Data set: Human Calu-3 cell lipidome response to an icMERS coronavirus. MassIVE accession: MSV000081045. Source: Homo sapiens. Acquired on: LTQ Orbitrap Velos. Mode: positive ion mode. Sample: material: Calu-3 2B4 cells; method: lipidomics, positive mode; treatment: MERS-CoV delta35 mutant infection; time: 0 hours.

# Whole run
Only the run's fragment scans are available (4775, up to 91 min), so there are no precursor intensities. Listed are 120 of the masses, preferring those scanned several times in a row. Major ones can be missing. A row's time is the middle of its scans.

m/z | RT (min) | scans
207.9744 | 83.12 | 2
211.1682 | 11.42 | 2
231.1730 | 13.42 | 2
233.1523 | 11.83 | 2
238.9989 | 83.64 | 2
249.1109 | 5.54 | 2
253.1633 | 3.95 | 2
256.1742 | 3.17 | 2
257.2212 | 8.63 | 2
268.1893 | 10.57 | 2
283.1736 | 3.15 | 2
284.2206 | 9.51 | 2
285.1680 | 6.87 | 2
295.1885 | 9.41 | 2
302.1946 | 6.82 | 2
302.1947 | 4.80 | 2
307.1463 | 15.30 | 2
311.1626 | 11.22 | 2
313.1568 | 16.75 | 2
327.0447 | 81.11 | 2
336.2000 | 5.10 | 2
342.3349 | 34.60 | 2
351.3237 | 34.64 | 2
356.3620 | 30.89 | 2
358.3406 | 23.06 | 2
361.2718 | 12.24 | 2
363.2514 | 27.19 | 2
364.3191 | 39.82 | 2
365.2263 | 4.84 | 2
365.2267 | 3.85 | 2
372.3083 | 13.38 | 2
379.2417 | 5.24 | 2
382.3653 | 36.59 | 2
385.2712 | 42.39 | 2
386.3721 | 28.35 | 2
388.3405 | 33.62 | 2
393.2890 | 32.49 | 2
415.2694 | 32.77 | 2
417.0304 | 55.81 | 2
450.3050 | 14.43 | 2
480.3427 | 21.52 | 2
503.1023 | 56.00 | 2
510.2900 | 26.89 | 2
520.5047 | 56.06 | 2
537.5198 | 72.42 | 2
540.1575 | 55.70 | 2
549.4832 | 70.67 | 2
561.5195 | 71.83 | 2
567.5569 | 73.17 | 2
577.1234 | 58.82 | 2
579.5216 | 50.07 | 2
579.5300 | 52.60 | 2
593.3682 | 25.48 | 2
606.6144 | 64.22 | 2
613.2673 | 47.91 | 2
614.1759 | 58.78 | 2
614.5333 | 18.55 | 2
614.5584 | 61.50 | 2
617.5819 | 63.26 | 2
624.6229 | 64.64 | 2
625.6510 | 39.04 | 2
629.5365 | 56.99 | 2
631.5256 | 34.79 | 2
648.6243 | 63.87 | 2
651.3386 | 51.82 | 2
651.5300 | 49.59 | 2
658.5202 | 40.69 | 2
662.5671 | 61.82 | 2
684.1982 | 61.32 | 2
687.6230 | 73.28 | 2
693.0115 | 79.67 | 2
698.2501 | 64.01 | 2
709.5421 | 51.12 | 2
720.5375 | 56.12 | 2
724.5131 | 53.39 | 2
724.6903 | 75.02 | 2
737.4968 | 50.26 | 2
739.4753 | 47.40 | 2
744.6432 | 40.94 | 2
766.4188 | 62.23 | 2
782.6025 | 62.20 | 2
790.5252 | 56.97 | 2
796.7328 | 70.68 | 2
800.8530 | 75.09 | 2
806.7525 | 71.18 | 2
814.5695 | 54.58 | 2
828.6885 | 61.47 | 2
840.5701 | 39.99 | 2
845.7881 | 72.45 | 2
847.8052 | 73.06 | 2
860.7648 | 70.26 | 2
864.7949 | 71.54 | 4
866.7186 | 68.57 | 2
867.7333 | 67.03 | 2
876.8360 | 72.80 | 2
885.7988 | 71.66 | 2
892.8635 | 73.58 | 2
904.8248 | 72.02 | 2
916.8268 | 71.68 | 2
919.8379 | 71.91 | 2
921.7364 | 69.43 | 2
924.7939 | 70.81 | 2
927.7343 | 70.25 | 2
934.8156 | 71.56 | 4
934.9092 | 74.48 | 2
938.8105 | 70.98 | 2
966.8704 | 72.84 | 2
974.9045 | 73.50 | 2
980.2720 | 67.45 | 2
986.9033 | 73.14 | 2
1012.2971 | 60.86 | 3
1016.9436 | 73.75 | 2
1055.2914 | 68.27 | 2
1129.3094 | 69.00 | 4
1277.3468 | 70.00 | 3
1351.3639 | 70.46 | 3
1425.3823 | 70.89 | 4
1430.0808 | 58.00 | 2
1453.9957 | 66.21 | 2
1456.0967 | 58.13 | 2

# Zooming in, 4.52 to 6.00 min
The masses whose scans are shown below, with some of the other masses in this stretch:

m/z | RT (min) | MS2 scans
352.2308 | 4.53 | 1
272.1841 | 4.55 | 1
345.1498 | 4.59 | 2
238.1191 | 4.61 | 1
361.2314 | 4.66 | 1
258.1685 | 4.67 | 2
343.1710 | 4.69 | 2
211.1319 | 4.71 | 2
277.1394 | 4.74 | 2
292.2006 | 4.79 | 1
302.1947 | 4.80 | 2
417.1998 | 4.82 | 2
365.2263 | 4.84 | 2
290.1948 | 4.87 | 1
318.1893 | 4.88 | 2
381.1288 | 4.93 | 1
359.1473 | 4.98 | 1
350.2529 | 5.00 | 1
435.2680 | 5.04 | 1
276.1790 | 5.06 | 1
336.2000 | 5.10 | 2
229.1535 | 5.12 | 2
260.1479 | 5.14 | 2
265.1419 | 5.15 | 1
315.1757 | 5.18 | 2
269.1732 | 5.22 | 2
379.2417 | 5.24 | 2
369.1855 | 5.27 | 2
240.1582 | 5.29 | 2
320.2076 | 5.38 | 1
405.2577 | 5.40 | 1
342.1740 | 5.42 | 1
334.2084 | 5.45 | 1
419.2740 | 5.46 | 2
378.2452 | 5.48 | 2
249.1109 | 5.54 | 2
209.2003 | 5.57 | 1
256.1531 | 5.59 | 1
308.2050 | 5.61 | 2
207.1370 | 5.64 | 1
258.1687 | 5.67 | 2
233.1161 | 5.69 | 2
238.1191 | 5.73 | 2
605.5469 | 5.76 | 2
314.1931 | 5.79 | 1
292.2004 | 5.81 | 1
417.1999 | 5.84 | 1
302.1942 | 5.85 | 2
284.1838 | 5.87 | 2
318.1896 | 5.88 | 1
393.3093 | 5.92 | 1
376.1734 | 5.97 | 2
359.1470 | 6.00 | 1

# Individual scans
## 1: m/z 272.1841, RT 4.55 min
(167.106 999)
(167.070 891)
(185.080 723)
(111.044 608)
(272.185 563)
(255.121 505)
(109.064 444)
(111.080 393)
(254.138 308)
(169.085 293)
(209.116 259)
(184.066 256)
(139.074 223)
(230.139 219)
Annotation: The ion is C14H26NO4+.
Annotated peaks:
  109.064 = C7H9O+ (loss of C7H17NO3)
  111.044 = C6H7O2+ (loss of C8H19NO2)
  111.080 = C7H11O+ (loss of C7H15NO3)
  139.074 = C8H11O2+ (loss of C6H15NO2)
  167.106 = C10H15O2+ (loss of C4H11NO2)
  169.085 = C9H13O3+ (loss of C5H13NO)
  185.080 = C9H13O4+ (loss of C5H13N)
  209.116 = C12H17O3+
  230.139 = C11H20NO4+ (loss of C3H6)
  272.185 = C14H26NO4+ precursor

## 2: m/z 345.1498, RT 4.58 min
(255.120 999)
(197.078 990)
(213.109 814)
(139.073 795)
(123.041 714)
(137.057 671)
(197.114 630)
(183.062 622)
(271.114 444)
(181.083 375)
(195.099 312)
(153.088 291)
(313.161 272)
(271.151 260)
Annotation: C14H26NaO8+; most likely C14H26O8 as [M+Na]+. No structure assigned.
Annotated peaks:
  123.041 = C5H8NaO2+
  137.057 = C6H10NaO2+
  139.073 = C6H12NaO2+
  153.088 = C7H14NaO2+ (loss of C7H12O6)
  181.083 = C8H14NaO3+ (loss of C6H12O5)
  183.062 = C7H12NaO4+ (loss of C7H14O4)
  195.099 = C9H16NaO3+ (loss of C5H10O5)
  197.078 = C8H14NaO4+ (loss of C6H12O4)
  197.114 = C9H18NaO3+ (loss of C5H8O5)
  213.109 = C9H18NaO4+ (loss of C5H8O4)
  255.120 = C11H20NaO5+ (loss of C3H6O3)
  271.114 = C11H20NaO6+ (loss of C3H6O2)
  271.151 = C12H24NaO5+ (loss of C2H2O3)

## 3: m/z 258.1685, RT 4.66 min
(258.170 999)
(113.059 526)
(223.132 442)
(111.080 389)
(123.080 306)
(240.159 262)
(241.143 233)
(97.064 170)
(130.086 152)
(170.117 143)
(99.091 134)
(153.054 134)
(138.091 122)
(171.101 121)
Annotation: The ion is C13H24NO4+.
Annotated peaks:
  97.064 = C6H9O+ (loss of C7H15NO3)
  111.080 = C7H11O+ (loss of C6H13NO3)
  113.059 = C6H9O2+ (loss of C7H15NO2)
  123.080 = C8H11O+ (loss of C5H13NO3)
  170.117 = C9H16NO2+ (loss of C4H8O2)
  171.101 = C9H15O3+ (loss of C4H9NO)
  223.132 = C13H19O3+ (loss of H2O + NH3)
  240.159 = C13H22NO3+ (loss of H2O)
  241.143 = C13H21O4+ (loss of NH3)
  258.170 = C13H24NO4+ precursor

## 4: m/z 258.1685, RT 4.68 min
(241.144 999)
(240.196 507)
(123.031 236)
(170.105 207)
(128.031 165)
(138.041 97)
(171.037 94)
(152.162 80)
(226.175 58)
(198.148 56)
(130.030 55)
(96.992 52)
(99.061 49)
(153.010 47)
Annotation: Best ion formula, uncertain: C13H24NO4+.
Annotated peaks:
  96.992 = C4HO3+
  123.031 = C6H5NO2+•
  198.148 = C11H20NO2+ (loss of C2H4O2)
  241.144 = C13H21O4+ (loss of NH3)

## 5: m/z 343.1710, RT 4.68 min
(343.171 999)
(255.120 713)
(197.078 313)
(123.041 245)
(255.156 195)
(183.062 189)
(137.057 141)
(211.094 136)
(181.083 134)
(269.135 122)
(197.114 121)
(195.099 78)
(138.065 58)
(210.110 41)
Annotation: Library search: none. Formula candidates: C15H28NaO7+ 0.14. Mass differences fit C6H10O4 to 197.114. By mass alone: 138.065 C6H8N3O+.

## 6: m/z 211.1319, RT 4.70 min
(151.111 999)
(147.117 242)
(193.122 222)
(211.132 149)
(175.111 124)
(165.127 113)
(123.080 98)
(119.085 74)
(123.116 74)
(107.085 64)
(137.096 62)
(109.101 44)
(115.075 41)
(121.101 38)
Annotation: C12H19O3+; most likely C12H18O3 as [M+H]+. No structure assigned.
Annotated peaks:
  107.085 = C8H11+ (loss of C4H8O3)
  109.101 = C8H13+ (loss of C4H6O3)
  115.075 = C6H11O2+ (loss of C6H8O)
  119.085 = C9H11+ (loss of C3H8O3)
  123.080 = C8H11O+ (loss of C4H8O2)
  123.116 = C9H15+ (loss of C3H4O3)
  137.096 = C9H13O+ (loss of C3H6O2)
  147.117 = C11H15+ (loss of CH2O2 + H2O)
  151.111 = C10H15O+ (loss of C2H4O2)
  165.127 = C11H17O+ (loss of CH2O2)
  175.111 = C12H15O+ (loss of 2 H2O)
  193.122 = C12H17O2+ (loss of H2O)
  211.132 = C12H19O3+ precursor
Candidates for C12H18O3 [M+H]+, with the chance of each:
  Jasmonic acid, CCC=CCC1C(=O)CCC1CC(=O)O, p=0.21
  CCCc1oc(CCC(=O)O)c(C)c1C (in silico), p=0.09
  not listed, p=0.70

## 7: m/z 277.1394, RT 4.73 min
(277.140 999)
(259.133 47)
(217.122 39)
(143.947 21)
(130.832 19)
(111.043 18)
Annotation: The ion is C14H22NaO4+. Another ion of the same compound would help confirm this.

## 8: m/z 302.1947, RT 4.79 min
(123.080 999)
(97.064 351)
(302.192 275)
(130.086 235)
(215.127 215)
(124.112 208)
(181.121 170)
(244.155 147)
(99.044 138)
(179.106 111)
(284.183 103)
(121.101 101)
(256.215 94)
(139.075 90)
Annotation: The ion is C15H28NO5+.
Annotated peaks:
  97.064 = C6H9O+
  99.044 = C5H7O2+
  121.101 = C9H13+ (loss of C6H15NO5)
  123.080 = C8H11O+ (loss of C7H17NO4)
  124.112 = C8H14N+ (loss of C7H14O5)
  130.086 = C6H12NO2+ (loss of C9H16O3)
  139.075 = C8H11O2+ (loss of C7H17NO3)
  181.121 = C11H17O2+ (loss of C4H11NO3)
  215.127 = C11H19O4+ (loss of C4H9NO)
  244.155 = C12H22NO4+ (loss of C3H6O)

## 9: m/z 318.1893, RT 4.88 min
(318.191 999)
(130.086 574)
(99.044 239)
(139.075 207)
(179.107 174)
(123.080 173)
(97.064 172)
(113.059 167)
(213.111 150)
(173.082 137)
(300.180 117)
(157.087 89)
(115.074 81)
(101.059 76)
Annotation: Best ion formula, uncertain: C15H28NO6+. The call may need more than this one scan.
Annotated peaks:
  97.064 = C6H9O+
  99.044 = C5H7O2+
  101.059 = C5H9O2+
  113.059 = C6H9O2+
  115.074 = C6H11O2+
  123.080 = C8H11O+ (loss of C7H17NO5)
  139.075 = C8H11O2+ (loss of C7H17NO4)
  173.082 = C11H11NO+•
  213.111 = C11H17O4+ (loss of C4H11NO2)
  300.180 = C15H26NO5+ (loss of H2O)
  318.191 = C15H28NO6+ precursor

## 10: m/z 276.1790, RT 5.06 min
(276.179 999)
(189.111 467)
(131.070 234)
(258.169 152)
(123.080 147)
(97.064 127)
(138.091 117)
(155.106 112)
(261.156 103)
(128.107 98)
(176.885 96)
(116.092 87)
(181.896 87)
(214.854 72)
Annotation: Formula C13H25NO5 ([M+H]+), rings plus double bonds: 2. No structure assigned.
Annotated peaks:
  97.064 = C6H9O+ (loss of C7H17NO4)
  123.080 = C8H11O+
  128.107 = C7H14NO+ (loss of C6H12O4)
  131.070 = C6H11O3+ (loss of C7H15NO2)
  138.091 = C8H12NO+
  155.106 = C9H15O2+ (loss of C4H11NO3)
  189.111 = C9H17O4+ (loss of C4H9NO)
  258.169 = C13H24NO4+ (loss of H2O)
  276.179 = C13H26NO5+ precursor

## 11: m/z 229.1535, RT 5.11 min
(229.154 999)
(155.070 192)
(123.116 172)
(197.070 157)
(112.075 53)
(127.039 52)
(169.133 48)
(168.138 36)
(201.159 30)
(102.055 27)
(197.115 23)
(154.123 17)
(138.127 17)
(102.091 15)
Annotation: The ion is C11H21N2O3+.
Annotated peaks:
  102.055 = C4H8NO2+ (loss of C7H13NO)
  102.091 = C5H12NO+ (loss of C6H9NO2)
  112.075 = C6H10NO+ (loss of C5H11NO2)
  123.116 = C9H15+ (loss of C2H6N2O3)
  127.039 = C6H7O3+ (loss of C5H14N2)
  138.127 = C9H16N+ (loss of C2H5NO3)
  154.123 = C9H16NO+ (loss of C2H5NO2)
  155.070 = C8H11O3+ (loss of C3H10N2)
  168.138 = C10H18NO+ (loss of CH3NO2)
  169.133 = C9H17N2O+ (loss of C2H4O2)
  201.159 = C10H21N2O2+ (loss of CO)
  229.154 = C11H21N2O3+ precursor

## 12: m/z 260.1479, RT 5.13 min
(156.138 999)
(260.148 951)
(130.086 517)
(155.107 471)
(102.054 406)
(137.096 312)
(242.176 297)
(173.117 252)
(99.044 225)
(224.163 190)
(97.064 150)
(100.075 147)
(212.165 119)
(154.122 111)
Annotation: C12H22NO5+; most likely C12H21NO5 as [M+H]+. No structure assigned.
Annotated peaks:
  97.064 = C6H9O+ (loss of C6H13NO4)
  99.044 = C5H7O2+ (loss of C7H15NO3)
  100.075 = C5H10NO+ (loss of C7H12O4)
  102.054 = C4H8NO2+ (loss of C8H14O3)
  130.086 = C6H12NO2+ (loss of C6H10O3)
  137.096 = C9H13O+ (loss of C3H9NO4)
  154.122 = C9H16NO+ (loss of C3H6O4)
  155.107 = C9H15O2+ (loss of C3H7NO3)
  156.138 = C9H18NO+ (loss of C3H4O4)
  173.117 = C9H17O3+ (loss of C3H5NO2)
  260.148 = C12H22NO5+ precursor

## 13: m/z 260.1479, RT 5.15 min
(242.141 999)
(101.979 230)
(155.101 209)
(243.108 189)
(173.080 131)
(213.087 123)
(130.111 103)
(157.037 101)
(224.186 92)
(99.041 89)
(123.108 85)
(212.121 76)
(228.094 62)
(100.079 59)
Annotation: Best ion formula, uncertain: C12H22NO5+.

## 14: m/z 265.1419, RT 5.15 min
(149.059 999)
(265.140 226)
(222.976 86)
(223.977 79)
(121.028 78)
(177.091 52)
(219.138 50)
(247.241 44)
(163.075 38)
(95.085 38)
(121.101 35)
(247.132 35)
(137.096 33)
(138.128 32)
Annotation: C15H21O4+; most likely C15H20O4 as [M+H]+. No structure assigned.
Annotated peaks:
  121.028 = C7H5O2+ (loss of C8H16O2)
  149.059 = C9H9O2+ (loss of C6H12O2)
  177.091 = C11H13O2+ (loss of C4H8O2)
  219.138 = C14H19O2+ (loss of CH2O2)
  265.140 = C15H21O4+ precursor

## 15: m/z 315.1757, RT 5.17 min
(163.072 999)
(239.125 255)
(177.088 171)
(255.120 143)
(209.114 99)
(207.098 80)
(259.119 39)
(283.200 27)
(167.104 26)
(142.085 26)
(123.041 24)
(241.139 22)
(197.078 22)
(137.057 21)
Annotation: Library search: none. No confident formula.

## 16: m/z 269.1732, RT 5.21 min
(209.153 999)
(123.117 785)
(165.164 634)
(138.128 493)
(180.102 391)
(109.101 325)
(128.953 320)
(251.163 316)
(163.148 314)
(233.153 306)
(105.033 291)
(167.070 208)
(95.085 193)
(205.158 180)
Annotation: The ion is C15H25O4+.
Annotated peaks:
  95.085 = C7H11+ (loss of C8H14O4)
  105.033 = C7H5O+
  109.101 = C8H13+ (loss of C7H12O4)
  123.117 = C9H15+ (loss of C6H10O4)
  163.148 = C12H19+ (loss of C3H6O4)
  165.164 = C12H21+ (loss of C3H4O4)
  167.070 = C9H11O3+ (loss of C6H14O)
  205.158 = C14H21O+ (loss of CH2O2 + H2O)
  209.153 = C13H21O2+ (loss of C2H4O2)
  233.153 = C15H21O2+ (loss of 2 H2O)
  251.163 = C15H23O3+ (loss of H2O)

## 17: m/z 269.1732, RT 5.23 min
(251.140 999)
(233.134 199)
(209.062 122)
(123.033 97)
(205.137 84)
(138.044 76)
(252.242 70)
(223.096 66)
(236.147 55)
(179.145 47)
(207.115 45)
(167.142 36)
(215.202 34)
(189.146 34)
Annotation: The ion is C15H25O4+. A better scan would help confirm this. Much of the strong signal is not assigned to this ion.

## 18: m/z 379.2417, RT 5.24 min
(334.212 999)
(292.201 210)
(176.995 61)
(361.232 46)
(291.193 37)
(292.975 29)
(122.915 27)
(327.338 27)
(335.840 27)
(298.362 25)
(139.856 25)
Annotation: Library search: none. Formula candidates: C20H36NaO5+ 0.09.

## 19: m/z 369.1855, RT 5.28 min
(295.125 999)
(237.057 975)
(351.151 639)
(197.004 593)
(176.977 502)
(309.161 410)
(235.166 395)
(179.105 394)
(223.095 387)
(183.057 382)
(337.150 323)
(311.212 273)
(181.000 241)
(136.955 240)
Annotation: Best ion formula, uncertain: C17H30NaO7+. A better scan would help confirm this. Much of the strong signal is not assigned to this ion.

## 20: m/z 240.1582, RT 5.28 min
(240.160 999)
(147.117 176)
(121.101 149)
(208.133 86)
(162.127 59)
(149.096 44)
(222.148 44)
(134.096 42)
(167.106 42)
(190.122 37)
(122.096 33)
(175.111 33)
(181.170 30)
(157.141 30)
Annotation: C13H22NO3+; most likely C13H21NO3 as [M+H]+. No structure assigned.
Annotated peaks:
  121.101 = C9H13+ (loss of C4H9NO3)
  122.096 = C8H12N+ (loss of C5H10O3)
  134.096 = C9H12N+ (loss of C4H10O3)
  147.117 = C11H15+ (loss of C2H7NO3)
  149.096 = C10H13O+ (loss of C3H9NO2)
  162.127 = C11H16N+ (loss of C2H6O3)
  167.106 = C10H15O2+ (loss of C3H7NO)
  175.111 = C12H15O+
  190.122 = C12H16NO+
  208.133 = C12H18NO2+ (loss of CH4O)
  222.148 = C13H20NO2+ (loss of H2O)
  240.160 = C13H22NO3+ precursor

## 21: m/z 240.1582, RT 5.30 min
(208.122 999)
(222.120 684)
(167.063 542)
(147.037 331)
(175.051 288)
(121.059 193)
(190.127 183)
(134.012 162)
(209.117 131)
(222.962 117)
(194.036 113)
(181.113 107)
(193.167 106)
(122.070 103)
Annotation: The ion is C13H22NO3+. A better scan would help confirm this. Much of the strong signal is not assigned to this ion.

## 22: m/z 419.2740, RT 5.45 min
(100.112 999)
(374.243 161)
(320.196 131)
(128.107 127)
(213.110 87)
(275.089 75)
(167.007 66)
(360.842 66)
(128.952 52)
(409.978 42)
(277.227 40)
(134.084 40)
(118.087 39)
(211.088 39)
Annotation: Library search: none. No confident formula. By mass alone: 128.107 C7H14NO+, 100.112 C6H14N+.

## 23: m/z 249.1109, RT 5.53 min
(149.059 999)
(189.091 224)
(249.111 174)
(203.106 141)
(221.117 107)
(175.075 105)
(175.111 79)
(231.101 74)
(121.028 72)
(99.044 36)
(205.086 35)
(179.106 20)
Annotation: The ion is C14H17O4+.
Annotated peaks:
  121.028 = C7H5O2+ (loss of C7H12O2)
  149.059 = C9H9O2+ (loss of C5H8O2)
  175.075 = C11H11O2+ (loss of C3H6O2)
  175.111 = C12H15O+ (loss of C2H2O3)
  189.091 = C12H13O2+ (loss of C2H4O2)
  203.106 = C13H15O2+ (loss of CH2O2)
  221.117 = C13H17O3+ (loss of CO)
  231.101 = C14H15O3+ (loss of H2O)
  249.111 = C14H17O4+ precursor

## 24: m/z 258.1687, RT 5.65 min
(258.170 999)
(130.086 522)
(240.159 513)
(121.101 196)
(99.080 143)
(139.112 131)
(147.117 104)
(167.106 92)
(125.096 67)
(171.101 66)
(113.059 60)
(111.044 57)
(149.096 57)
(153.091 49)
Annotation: C13H24NO4+; most likely C13H23NO4 as [M+H]+. No structure assigned.
Annotated peaks:
  99.080 = C6H11O+ (loss of C7H13NO3)
  111.044 = C6H7O2+ (loss of C7H17NO2)
  113.059 = C6H9O2+ (loss of C7H15NO2)
  121.101 = C9H13+ (loss of C4H11NO4)
  125.096 = C8H13O+ (loss of C5H11NO3)
  130.086 = C6H12NO2+ (loss of C7H12O2)
  139.112 = C9H15O+ (loss of C4H9NO3)
  147.117 = C11H15+
  149.096 = C10H13O+
  153.091 = C9H13O2+ (loss of C4H11NO2)
  167.106 = C10H15O2+ (loss of C3H9NO2)
  171.101 = C9H15O3+ (loss of C4H9NO)
  240.159 = C13H22NO3+ (loss of H2O)
  258.170 = C13H24NO4+ precursor

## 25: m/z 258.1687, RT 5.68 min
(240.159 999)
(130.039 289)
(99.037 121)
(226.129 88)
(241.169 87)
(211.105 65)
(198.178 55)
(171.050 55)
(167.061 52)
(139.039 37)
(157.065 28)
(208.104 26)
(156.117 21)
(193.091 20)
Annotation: The ion is C13H24NO4+.
Annotated peaks:
  240.159 = C13H22NO3+ (loss of H2O)

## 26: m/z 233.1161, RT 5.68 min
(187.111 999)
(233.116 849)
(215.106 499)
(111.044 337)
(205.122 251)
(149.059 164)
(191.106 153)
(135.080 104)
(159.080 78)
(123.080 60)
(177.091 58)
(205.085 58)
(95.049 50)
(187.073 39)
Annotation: C14H17O3+; most likely C14H16O3 as [M+H]+. No structure assigned.
Annotated peaks:
  95.049 = C6H7O+ (loss of C8H10O2)
  111.044 = C6H7O2+ (loss of C8H10O)
  123.080 = C8H11O+ (loss of C6H6O2)
  135.080 = C9H11O+ (loss of C5H6O2)
  149.059 = C9H9O2+ (loss of C5H8O)
  159.080 = C11H11O+ (loss of C3H6O2)
  177.091 = C11H13O2+ (loss of C3H4O)
  187.111 = C13H15O+ (loss of CH2O2)
  191.106 = C12H15O2+ (loss of C2H2O)
  205.085 = C12H13O3+ (loss of C2H4)
  205.122 = C13H17O2+ (loss of CO)
  215.106 = C14H15O2+ (loss of H2O)
  233.116 = C14H17O3+ precursor

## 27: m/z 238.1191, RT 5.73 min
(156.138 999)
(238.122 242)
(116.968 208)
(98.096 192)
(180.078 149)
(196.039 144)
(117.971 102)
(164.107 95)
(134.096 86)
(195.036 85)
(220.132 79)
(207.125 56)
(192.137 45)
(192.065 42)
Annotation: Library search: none. Formula candidates: C9H21NO4P+ 0.11. By mass alone: 164.107 C10H14NO+, 156.138 C9H18NO+, 134.096 C9H12N+, 98.096 C6H12N+.

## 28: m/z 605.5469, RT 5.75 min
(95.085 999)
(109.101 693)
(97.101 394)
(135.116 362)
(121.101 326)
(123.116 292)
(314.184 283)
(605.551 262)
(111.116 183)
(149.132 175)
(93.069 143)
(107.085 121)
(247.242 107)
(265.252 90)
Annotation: C39H73O4+; most likely C39H74O5 as [M+H-H2O]+. No structure assigned.
Annotated peaks:
  93.069 = C7H9+
  95.085 = C7H11+
  97.101 = C7H13+
  107.085 = C8H11+
  109.101 = C8H13+
  111.116 = C8H15+
  121.101 = C9H13+
  123.116 = C9H15+
  135.116 = C10H15+
  149.132 = C11H17+
  247.242 = C18H31+
  265.252 = C18H33O+
  605.551 = C39H73O4+ precursor

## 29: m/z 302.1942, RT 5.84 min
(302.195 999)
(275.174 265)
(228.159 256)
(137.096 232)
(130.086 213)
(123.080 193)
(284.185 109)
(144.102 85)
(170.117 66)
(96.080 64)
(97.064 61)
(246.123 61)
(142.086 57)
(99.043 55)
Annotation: C15H28NO5+; most likely C15H27NO5 as [M+H]+. No structure assigned.
Annotated peaks:
  96.080 = C6H10N+
  97.064 = C6H9O+
  99.043 = C5H7O2+
  123.080 = C8H11O+ (loss of C7H17NO4)
  130.086 = C6H12NO2+ (loss of C9H16O3)
  137.096 = C9H13O+ (loss of C6H15NO4)
  142.086 = C7H12NO2+ (loss of C8H16O3)
  144.102 = C7H14NO2+ (loss of C8H14O3)
  170.117 = C9H16NO2+ (loss of C6H12O3)
  228.159 = C12H22NO3+ (loss of C3H6O2)
  284.185 = C15H26NO4+ (loss of H2O)
  302.195 = C15H28NO5+ precursor

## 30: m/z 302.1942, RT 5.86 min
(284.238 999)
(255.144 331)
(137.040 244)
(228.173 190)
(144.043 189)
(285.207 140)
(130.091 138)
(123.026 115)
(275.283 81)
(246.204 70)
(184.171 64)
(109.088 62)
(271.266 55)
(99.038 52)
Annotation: Best ion formula, uncertain: C15H28NO5+. A better scan would help confirm this. Much of the strong signal is not assigned to this ion.

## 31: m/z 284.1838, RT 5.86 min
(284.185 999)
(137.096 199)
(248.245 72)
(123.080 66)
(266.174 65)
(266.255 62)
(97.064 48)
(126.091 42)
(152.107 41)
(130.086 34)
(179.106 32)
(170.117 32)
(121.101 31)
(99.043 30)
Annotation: The ion is C15H26NO4+.
Annotated peaks:
  97.064 = C6H9O+ (loss of C9H17NO3)
  99.043 = C5H7O2+ (loss of C10H19NO2)
  121.101 = C9H13+ (loss of C6H13NO4)
  123.080 = C8H11O+ (loss of C7H15NO3)
  126.091 = C7H12NO+ (loss of C8H14O3)
  130.086 = C6H12NO2+ (loss of C9H14O2)
  137.096 = C9H13O+ (loss of C6H13NO3)
  152.107 = C9H14NO+ (loss of C6H12O3)
  170.117 = C9H16NO2+ (loss of C6H10O2)
  179.106 = C11H15O2+ (loss of C4H11NO2)
  266.174 = C15H24NO3+ (loss of H2O)
  284.185 = C15H26NO4+ precursor

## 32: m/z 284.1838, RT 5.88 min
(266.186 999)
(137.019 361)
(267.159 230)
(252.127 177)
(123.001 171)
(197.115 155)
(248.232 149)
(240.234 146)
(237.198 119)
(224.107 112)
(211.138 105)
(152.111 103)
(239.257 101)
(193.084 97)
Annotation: Best ion formula, uncertain: C15H26NO4+. Much of the strong signal is not assigned to this ion.

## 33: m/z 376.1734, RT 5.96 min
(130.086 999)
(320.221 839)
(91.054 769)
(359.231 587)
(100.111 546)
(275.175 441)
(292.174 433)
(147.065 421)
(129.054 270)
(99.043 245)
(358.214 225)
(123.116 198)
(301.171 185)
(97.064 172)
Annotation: Best ion formula, uncertain: C20H26NO6+. A better scan would help confirm this.
Annotated peaks:
  91.054 = C7H7+
  97.064 = C6H9O+
  99.043 = C5H7O2+
  123.116 = C9H15+
  129.054 = C6H9O3+
  147.065 = C6H11O4+

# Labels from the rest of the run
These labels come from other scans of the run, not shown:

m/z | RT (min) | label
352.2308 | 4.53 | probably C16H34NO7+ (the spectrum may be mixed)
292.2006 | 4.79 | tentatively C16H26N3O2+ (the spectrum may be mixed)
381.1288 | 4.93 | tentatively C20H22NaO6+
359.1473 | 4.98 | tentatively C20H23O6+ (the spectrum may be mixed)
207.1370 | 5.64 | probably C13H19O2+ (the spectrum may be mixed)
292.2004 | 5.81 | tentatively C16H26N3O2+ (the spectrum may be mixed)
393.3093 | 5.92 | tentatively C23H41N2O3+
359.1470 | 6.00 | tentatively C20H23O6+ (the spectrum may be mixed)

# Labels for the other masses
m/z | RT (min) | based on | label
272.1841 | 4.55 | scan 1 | C14H26NO4+
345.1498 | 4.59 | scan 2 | probably C14H26O8 [M+Na]+
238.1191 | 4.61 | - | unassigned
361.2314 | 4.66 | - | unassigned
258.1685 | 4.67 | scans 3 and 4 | C13H24NO4+
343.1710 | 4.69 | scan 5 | unassigned
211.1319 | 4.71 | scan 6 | probably C12H18O3 [M+H]+
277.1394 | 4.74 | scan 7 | probably C14H22NaO4+
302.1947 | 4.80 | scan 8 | C15H28NO5+
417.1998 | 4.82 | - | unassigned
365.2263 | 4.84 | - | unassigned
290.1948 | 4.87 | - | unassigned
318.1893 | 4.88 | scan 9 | tentatively C15H28NO6+
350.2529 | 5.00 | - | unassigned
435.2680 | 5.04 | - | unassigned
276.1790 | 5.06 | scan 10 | probably C13H25NO5 [M+H]+
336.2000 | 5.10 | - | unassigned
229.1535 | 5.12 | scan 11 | C11H21N2O3+
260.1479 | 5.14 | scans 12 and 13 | probably C12H21NO5 [M+H]+
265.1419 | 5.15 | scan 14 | probably C15H20O4 [M+H]+
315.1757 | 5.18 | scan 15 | unassigned
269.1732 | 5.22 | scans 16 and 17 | C15H25O4+
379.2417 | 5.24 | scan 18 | unassigned
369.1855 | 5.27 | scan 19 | tentatively C17H30NaO7+ (the spectrum may be mixed)
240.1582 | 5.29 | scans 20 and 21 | probably C13H21NO3 [M+H]+
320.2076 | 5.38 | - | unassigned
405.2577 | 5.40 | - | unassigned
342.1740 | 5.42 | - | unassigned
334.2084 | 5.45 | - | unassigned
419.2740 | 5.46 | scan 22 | unassigned
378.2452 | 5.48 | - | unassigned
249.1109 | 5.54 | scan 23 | C14H17O4+
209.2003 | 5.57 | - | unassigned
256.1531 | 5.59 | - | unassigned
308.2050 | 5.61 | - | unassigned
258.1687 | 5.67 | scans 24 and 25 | probably C13H23NO4 [M+H]+
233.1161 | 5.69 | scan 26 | probably C14H16O3 [M+H]+
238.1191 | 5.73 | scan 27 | unassigned
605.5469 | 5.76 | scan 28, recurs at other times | probably C39H74O5 [M+H-H2O]+ (perhaps background, or a peak's tail)
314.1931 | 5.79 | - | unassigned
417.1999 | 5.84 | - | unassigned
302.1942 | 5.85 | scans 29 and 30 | probably C15H27NO5 [M+H]+
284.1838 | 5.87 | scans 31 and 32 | C15H26NO4+
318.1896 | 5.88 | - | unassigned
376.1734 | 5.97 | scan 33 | tentatively C20H26NO6+